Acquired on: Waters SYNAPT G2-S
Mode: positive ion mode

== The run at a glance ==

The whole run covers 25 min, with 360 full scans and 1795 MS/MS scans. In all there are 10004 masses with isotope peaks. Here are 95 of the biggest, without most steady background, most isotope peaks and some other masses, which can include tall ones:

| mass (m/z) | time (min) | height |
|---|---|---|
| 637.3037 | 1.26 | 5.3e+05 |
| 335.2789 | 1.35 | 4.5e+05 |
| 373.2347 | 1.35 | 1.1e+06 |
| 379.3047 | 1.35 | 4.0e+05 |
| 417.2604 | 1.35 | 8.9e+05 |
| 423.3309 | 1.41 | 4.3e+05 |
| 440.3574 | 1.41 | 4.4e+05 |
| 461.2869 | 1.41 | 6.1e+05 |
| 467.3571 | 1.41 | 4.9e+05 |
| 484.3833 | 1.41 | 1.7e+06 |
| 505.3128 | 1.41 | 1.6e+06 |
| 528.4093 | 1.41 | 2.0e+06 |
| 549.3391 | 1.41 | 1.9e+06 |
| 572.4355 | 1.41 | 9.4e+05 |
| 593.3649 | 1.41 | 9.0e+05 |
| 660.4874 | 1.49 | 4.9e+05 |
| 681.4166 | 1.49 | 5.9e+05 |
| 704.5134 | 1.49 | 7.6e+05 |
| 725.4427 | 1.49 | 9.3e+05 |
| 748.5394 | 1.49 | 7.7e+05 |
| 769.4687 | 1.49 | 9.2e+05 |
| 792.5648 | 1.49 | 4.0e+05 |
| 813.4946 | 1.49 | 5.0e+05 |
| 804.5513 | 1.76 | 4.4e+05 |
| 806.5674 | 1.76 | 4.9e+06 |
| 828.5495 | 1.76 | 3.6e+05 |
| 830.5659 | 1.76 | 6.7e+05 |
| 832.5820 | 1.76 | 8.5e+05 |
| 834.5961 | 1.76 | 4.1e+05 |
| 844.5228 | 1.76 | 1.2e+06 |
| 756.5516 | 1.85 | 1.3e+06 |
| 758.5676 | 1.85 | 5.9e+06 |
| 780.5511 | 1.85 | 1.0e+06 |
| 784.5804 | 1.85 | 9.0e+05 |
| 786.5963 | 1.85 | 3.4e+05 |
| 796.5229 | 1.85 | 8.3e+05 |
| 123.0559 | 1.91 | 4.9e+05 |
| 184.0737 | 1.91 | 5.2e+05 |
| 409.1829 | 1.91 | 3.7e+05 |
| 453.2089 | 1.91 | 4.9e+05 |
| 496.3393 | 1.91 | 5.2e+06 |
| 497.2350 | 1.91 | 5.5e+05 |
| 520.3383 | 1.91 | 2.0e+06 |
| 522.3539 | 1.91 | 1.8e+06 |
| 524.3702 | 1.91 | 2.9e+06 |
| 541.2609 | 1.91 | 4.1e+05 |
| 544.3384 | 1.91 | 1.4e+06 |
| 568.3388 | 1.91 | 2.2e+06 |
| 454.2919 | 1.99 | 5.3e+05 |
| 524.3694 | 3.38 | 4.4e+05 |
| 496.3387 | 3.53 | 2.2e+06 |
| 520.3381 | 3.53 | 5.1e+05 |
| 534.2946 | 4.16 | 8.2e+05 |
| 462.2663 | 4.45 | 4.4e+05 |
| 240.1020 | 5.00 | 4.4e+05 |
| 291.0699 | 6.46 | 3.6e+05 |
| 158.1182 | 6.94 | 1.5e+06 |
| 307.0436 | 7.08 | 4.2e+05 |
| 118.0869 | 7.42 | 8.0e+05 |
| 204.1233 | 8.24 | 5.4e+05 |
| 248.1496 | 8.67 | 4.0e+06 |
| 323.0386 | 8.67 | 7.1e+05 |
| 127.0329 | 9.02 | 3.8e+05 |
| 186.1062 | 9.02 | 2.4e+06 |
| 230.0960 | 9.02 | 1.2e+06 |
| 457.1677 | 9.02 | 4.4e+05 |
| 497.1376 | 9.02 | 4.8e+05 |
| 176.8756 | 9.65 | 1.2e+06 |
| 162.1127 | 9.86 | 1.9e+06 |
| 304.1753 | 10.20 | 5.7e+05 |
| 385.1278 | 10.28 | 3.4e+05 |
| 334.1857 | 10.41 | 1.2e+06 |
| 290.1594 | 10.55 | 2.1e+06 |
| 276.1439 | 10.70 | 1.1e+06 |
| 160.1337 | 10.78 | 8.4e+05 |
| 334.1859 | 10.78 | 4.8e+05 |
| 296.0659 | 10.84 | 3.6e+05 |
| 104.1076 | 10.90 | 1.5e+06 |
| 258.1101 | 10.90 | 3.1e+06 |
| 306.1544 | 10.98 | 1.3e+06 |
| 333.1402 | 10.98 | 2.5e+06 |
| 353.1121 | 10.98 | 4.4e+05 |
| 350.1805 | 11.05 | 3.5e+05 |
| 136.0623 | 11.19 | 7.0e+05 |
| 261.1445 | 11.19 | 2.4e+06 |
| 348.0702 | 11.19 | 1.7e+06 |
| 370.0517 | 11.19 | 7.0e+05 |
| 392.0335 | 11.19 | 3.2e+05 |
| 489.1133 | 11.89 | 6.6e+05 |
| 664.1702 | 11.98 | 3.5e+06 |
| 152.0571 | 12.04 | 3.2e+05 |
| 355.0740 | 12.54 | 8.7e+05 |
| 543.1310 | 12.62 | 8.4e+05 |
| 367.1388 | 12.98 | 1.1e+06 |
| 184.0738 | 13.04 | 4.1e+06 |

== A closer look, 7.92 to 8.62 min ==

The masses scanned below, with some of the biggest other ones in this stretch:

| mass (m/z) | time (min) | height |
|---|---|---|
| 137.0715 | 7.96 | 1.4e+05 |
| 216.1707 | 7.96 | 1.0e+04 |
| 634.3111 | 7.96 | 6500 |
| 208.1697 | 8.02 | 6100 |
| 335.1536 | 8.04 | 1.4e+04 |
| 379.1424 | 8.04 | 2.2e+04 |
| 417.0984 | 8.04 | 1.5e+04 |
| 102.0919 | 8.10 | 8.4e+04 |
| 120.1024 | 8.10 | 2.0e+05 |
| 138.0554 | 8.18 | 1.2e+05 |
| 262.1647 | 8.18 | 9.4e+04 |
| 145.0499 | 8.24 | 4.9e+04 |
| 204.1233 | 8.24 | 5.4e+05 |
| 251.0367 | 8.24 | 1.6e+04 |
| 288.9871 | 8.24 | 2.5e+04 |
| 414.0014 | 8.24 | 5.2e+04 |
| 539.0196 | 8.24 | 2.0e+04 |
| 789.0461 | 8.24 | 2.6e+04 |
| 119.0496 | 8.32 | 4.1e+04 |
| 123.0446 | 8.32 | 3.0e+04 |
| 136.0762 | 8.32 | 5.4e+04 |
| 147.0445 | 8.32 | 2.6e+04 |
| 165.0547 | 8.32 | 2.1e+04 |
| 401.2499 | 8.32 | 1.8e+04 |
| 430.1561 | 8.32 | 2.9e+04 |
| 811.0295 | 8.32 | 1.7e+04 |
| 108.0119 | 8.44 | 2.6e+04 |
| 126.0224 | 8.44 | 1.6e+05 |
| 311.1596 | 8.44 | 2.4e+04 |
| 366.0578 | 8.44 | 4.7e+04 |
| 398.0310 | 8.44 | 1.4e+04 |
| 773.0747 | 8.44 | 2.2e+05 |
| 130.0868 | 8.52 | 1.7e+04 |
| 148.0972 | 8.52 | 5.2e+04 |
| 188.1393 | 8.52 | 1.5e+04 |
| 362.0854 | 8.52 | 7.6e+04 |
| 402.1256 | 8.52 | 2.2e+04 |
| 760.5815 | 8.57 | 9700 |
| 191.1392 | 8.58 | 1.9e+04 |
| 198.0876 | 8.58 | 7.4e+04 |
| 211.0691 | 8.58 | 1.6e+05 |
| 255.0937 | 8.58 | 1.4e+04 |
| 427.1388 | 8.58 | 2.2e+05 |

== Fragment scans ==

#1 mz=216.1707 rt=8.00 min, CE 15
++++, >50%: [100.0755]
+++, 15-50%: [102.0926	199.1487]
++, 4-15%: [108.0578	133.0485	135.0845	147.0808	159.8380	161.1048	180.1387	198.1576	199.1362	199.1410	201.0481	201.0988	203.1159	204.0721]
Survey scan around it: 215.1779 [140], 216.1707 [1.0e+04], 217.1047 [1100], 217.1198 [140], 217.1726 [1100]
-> Ion formula probably C10H22N3O2+. This scan alone may not settle the call. Estimated probability 0.81.
Annotated peaks: 100.0755 = C5H10NO+ (loss of C5H12N2O); 102.0926 = C5H12NO+ (loss of C5H10N2O)

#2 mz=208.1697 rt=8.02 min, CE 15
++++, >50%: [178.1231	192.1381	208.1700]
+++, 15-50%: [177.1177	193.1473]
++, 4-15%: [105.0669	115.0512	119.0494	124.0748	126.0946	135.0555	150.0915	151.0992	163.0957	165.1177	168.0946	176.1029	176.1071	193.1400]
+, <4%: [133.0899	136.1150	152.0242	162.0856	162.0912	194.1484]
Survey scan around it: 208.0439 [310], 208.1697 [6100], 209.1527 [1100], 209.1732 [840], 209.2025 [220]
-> Ion formula probably C13H22NO+. Estimated probability 0.57.
Annotated peaks: 150.0915 = C9H12NO+ (loss of C4H10); 151.0992 = C9H13NO+•; 178.1231 = C11H16NO+ (loss of C2H6); 192.1381 = C12H18NO+ (loss of CH4); 193.1473 = C12H19NO+•; 208.1700 = C13H22NO+ precursor
Ranked candidates for C13H21NO [M+H]+: CC(C)(C)c1ccc(O)c(C(C)(C)C)n1 (in silico), p=0.13; not listed, p=0.87

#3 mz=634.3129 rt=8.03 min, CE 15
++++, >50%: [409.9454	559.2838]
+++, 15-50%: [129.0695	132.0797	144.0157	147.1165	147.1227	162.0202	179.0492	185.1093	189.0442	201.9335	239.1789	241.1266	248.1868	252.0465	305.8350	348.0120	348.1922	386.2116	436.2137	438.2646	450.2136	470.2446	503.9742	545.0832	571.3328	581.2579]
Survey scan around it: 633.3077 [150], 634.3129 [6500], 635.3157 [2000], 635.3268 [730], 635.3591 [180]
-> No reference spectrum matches. No formula scored well. Precursor loses C2H5NO2 to 559.2838. Small ions: 147.1165 C11H15+, 129.0695 C10H9+.

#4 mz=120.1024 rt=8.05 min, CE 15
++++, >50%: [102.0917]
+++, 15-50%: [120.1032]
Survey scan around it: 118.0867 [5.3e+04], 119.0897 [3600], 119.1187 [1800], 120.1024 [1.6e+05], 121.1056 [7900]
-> Ion formula C5H14NO2+; adduct and structure open. This scan alone may not settle the call. Estimated probability 0.97.
Annotated peaks: 102.0917 = C5H12NO+ (loss of H2O); 120.1032 = C5H14NO2+ precursor

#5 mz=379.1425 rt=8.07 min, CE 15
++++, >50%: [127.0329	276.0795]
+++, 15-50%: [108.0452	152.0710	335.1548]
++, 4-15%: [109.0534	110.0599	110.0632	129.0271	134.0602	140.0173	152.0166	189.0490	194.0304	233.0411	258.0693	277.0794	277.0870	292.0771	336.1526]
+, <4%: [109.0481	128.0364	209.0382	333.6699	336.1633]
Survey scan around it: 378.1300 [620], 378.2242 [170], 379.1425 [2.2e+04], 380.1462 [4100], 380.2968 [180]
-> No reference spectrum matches. No formula scored well. Precursor loses CO2 to 335.1548. Small ions: 108.0452 C6H6NO+.

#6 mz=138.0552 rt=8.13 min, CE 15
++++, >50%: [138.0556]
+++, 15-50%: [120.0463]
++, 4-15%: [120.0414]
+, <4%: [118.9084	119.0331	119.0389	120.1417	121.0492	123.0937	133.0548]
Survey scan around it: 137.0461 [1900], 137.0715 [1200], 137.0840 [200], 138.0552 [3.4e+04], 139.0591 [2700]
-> Ion formula C7H8NO2+; adduct and structure open. This scan alone may not settle the call.

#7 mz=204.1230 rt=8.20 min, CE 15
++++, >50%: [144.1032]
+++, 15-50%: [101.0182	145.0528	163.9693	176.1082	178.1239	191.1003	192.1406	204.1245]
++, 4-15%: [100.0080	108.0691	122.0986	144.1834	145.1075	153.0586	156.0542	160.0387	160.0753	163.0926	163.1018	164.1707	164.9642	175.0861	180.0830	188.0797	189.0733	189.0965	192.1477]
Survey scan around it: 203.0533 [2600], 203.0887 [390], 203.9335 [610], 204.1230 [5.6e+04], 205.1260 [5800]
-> Ion formula probably C9H18NO4+. Much of the strong signal is not assigned to this ion.

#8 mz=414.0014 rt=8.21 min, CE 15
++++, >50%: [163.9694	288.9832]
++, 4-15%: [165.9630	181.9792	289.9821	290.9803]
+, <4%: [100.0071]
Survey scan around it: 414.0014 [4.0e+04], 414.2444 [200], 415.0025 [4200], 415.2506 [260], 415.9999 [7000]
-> Likely inorganic or metal-containing ion. Estimated probability 0.80.

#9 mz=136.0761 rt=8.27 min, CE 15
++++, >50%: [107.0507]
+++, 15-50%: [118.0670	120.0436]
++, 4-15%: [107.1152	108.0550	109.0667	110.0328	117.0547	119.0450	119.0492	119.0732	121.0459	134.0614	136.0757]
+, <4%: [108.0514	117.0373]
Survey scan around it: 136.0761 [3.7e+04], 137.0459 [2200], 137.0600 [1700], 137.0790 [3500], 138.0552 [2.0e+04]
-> Ion formula probably C8H10NO+. This scan alone may not settle the call. Much of the strong signal is not assigned to this ion.

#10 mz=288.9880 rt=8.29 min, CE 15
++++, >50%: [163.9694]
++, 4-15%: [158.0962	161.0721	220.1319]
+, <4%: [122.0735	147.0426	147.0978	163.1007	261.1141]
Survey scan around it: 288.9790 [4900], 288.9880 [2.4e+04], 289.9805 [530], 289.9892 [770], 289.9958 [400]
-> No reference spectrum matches. Candidate ion formulas, none certain: C10H4F3N2O3S+, score 0.76. If right, neutral C10H3F3N2O3S, [M+H]+.

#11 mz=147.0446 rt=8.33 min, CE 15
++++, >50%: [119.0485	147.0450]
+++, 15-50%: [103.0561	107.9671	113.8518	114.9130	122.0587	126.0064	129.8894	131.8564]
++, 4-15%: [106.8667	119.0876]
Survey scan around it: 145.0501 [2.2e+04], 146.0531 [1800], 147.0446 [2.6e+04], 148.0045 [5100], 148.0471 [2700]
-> Ion formula probably C9H7O2+. This scan alone may not settle the call.

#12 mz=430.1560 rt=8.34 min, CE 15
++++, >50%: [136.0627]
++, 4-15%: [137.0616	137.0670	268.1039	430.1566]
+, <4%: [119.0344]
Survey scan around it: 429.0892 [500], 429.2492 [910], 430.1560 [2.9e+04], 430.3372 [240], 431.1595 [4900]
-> Likely formula C16H23N5O9 ([M+H]+, ion C16H24N5O9+). Estimated probability 0.98.
Annotated peaks: 136.0627 = C5H6N5+; 430.1566 = C16H24N5O9+ precursor
Ranked candidates for C16H23N5O9 [M+H]+: Nc1ncnc2c1ncn2C1OC(CO)C(OC2OC(CO)C(O)C(O)C2O)C1O, p=0.22; Nc1ncnc2c1ncn2C1OC(COC2OC(CO)C(O)C(O)C2O)C(O)C1O (in silico), p=0.13; not listed, p=0.65

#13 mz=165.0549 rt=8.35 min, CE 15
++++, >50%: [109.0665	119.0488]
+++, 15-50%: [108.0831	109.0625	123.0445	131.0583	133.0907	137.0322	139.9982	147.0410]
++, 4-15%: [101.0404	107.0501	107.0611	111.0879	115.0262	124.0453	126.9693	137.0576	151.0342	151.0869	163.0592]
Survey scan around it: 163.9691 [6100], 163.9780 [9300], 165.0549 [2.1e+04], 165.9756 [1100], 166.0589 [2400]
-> Ion formula C9H9O3+; adduct and structure open. Much of the strong signal is not assigned to this ion.

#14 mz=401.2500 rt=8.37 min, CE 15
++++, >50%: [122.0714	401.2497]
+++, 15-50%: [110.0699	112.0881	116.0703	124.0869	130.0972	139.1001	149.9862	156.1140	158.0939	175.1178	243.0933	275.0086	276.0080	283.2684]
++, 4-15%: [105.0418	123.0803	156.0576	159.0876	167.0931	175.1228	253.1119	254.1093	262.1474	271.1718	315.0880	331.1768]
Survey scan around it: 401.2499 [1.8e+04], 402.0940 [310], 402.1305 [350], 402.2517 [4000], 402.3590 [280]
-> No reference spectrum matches. No formula scored well. Small ions: 130.0972 C5H12N3O+, 124.0869 C6H10N3+, 122.0714 C6H8N3+, 116.0703 C5H10NO2+.

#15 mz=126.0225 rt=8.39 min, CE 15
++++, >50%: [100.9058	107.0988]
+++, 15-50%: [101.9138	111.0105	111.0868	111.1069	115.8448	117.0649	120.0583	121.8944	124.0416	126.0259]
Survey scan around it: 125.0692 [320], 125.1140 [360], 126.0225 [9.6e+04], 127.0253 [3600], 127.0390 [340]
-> Ion formula probably C2H8NO3S+. This scan alone may not settle the call. Much of the strong signal is not assigned to this ion.

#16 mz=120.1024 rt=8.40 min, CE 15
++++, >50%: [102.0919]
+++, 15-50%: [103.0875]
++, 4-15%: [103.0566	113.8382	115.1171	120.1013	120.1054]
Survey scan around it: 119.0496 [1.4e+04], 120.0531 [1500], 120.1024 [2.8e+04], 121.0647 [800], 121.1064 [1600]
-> Ion formula probably C5H14NO2+. This scan alone may not settle the call. Estimated probability 0.87.
Annotated peaks: 102.0919 = C5H12NO+ (loss of H2O); 120.1013 = C5H14NO2+ precursor

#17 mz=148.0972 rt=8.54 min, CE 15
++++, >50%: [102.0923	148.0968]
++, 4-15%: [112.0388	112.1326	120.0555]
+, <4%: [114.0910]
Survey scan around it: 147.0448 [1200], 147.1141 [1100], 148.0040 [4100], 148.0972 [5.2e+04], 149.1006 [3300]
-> Ion formula C6H14NO3+; adduct and structure open. Estimated probability 0.92.
Annotated peaks: 102.0923 = C5H12NO+ (loss of CH2O2); 148.0968 = C6H14NO3+ precursor

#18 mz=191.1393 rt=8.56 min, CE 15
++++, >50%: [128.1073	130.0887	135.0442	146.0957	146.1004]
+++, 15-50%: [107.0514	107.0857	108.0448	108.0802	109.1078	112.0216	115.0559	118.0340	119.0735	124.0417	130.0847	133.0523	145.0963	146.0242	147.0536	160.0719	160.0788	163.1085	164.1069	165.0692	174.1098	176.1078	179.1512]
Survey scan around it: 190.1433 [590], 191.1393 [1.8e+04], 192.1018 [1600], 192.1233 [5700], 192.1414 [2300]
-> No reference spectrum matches. No formula scored well. Precursor loses C2H4 to 163.1085. Small ions: 163.1085 C6H15N2O3+.

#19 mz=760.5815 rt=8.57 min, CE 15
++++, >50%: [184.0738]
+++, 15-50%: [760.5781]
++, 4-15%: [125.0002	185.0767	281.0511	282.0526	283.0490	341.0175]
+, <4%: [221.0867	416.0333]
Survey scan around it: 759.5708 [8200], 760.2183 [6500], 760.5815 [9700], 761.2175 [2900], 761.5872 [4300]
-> Likely formula C42H82NO8P ([M+H]+, ion C42H83NO8P+). Estimated probability 0.91. Class: Glycerophospholipids. The spectrum may be mixed.
Annotated peaks: 125.0002 = C2H6O4P+; 184.0738 = C5H15NO4P+

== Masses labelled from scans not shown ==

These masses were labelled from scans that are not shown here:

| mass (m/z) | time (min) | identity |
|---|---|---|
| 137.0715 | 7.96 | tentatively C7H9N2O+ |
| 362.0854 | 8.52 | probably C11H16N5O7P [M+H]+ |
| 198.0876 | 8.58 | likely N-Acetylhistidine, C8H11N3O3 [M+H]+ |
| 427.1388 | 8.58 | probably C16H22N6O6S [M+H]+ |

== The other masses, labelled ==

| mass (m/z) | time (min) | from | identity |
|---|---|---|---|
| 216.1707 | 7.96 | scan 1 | tentatively C10H22N3O2+ |
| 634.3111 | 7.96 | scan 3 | unknown |
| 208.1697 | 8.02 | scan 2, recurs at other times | tentatively C13H22NO+ (perhaps background, or a peak's tail) |
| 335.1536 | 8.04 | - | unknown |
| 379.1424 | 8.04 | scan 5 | unknown |
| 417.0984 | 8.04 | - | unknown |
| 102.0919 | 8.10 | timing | probably an in-source fragment of the molecule that gives 120.1024 (C5H14NO2+) |
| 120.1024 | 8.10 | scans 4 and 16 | probably C5H14NO2+ |
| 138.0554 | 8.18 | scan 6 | probably C7H8NO2+ |
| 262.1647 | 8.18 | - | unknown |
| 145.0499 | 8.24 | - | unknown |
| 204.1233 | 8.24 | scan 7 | tentatively C9H18NO4+ (the spectrum may be mixed) |
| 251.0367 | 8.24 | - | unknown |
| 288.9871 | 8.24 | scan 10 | unknown |
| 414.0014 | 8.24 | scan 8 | probably an inorganic or metal-containing ion |
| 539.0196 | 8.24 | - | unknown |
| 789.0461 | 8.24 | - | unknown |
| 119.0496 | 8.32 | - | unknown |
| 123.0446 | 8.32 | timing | probably an in-source fragment of the molecule that gives 165.0547 (C9H9O3+) |
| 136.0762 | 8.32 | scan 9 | tentatively C8H10NO+ (the spectrum may be mixed) |
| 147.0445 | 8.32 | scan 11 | tentatively C9H7O2+ |
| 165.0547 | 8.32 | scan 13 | probably C9H9O3+ (the spectrum may be mixed) |
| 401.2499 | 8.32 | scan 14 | unknown |
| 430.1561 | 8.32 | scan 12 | probably C16H23N5O9 [M+H]+ |
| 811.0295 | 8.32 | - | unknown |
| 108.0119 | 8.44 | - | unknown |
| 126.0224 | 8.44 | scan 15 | tentatively C2H8NO3S+ (the spectrum may be mixed) |
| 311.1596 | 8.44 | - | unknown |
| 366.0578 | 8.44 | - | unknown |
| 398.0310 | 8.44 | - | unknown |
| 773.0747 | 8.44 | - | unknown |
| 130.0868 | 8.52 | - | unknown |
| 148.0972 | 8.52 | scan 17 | C6H14NO3+ |
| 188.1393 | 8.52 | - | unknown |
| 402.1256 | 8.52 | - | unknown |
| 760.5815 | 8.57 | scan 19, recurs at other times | probably C42H82NO8P [M+H]+ (the spectrum may be mixed) (perhaps background, or a peak's tail) |
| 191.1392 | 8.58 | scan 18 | unknown |
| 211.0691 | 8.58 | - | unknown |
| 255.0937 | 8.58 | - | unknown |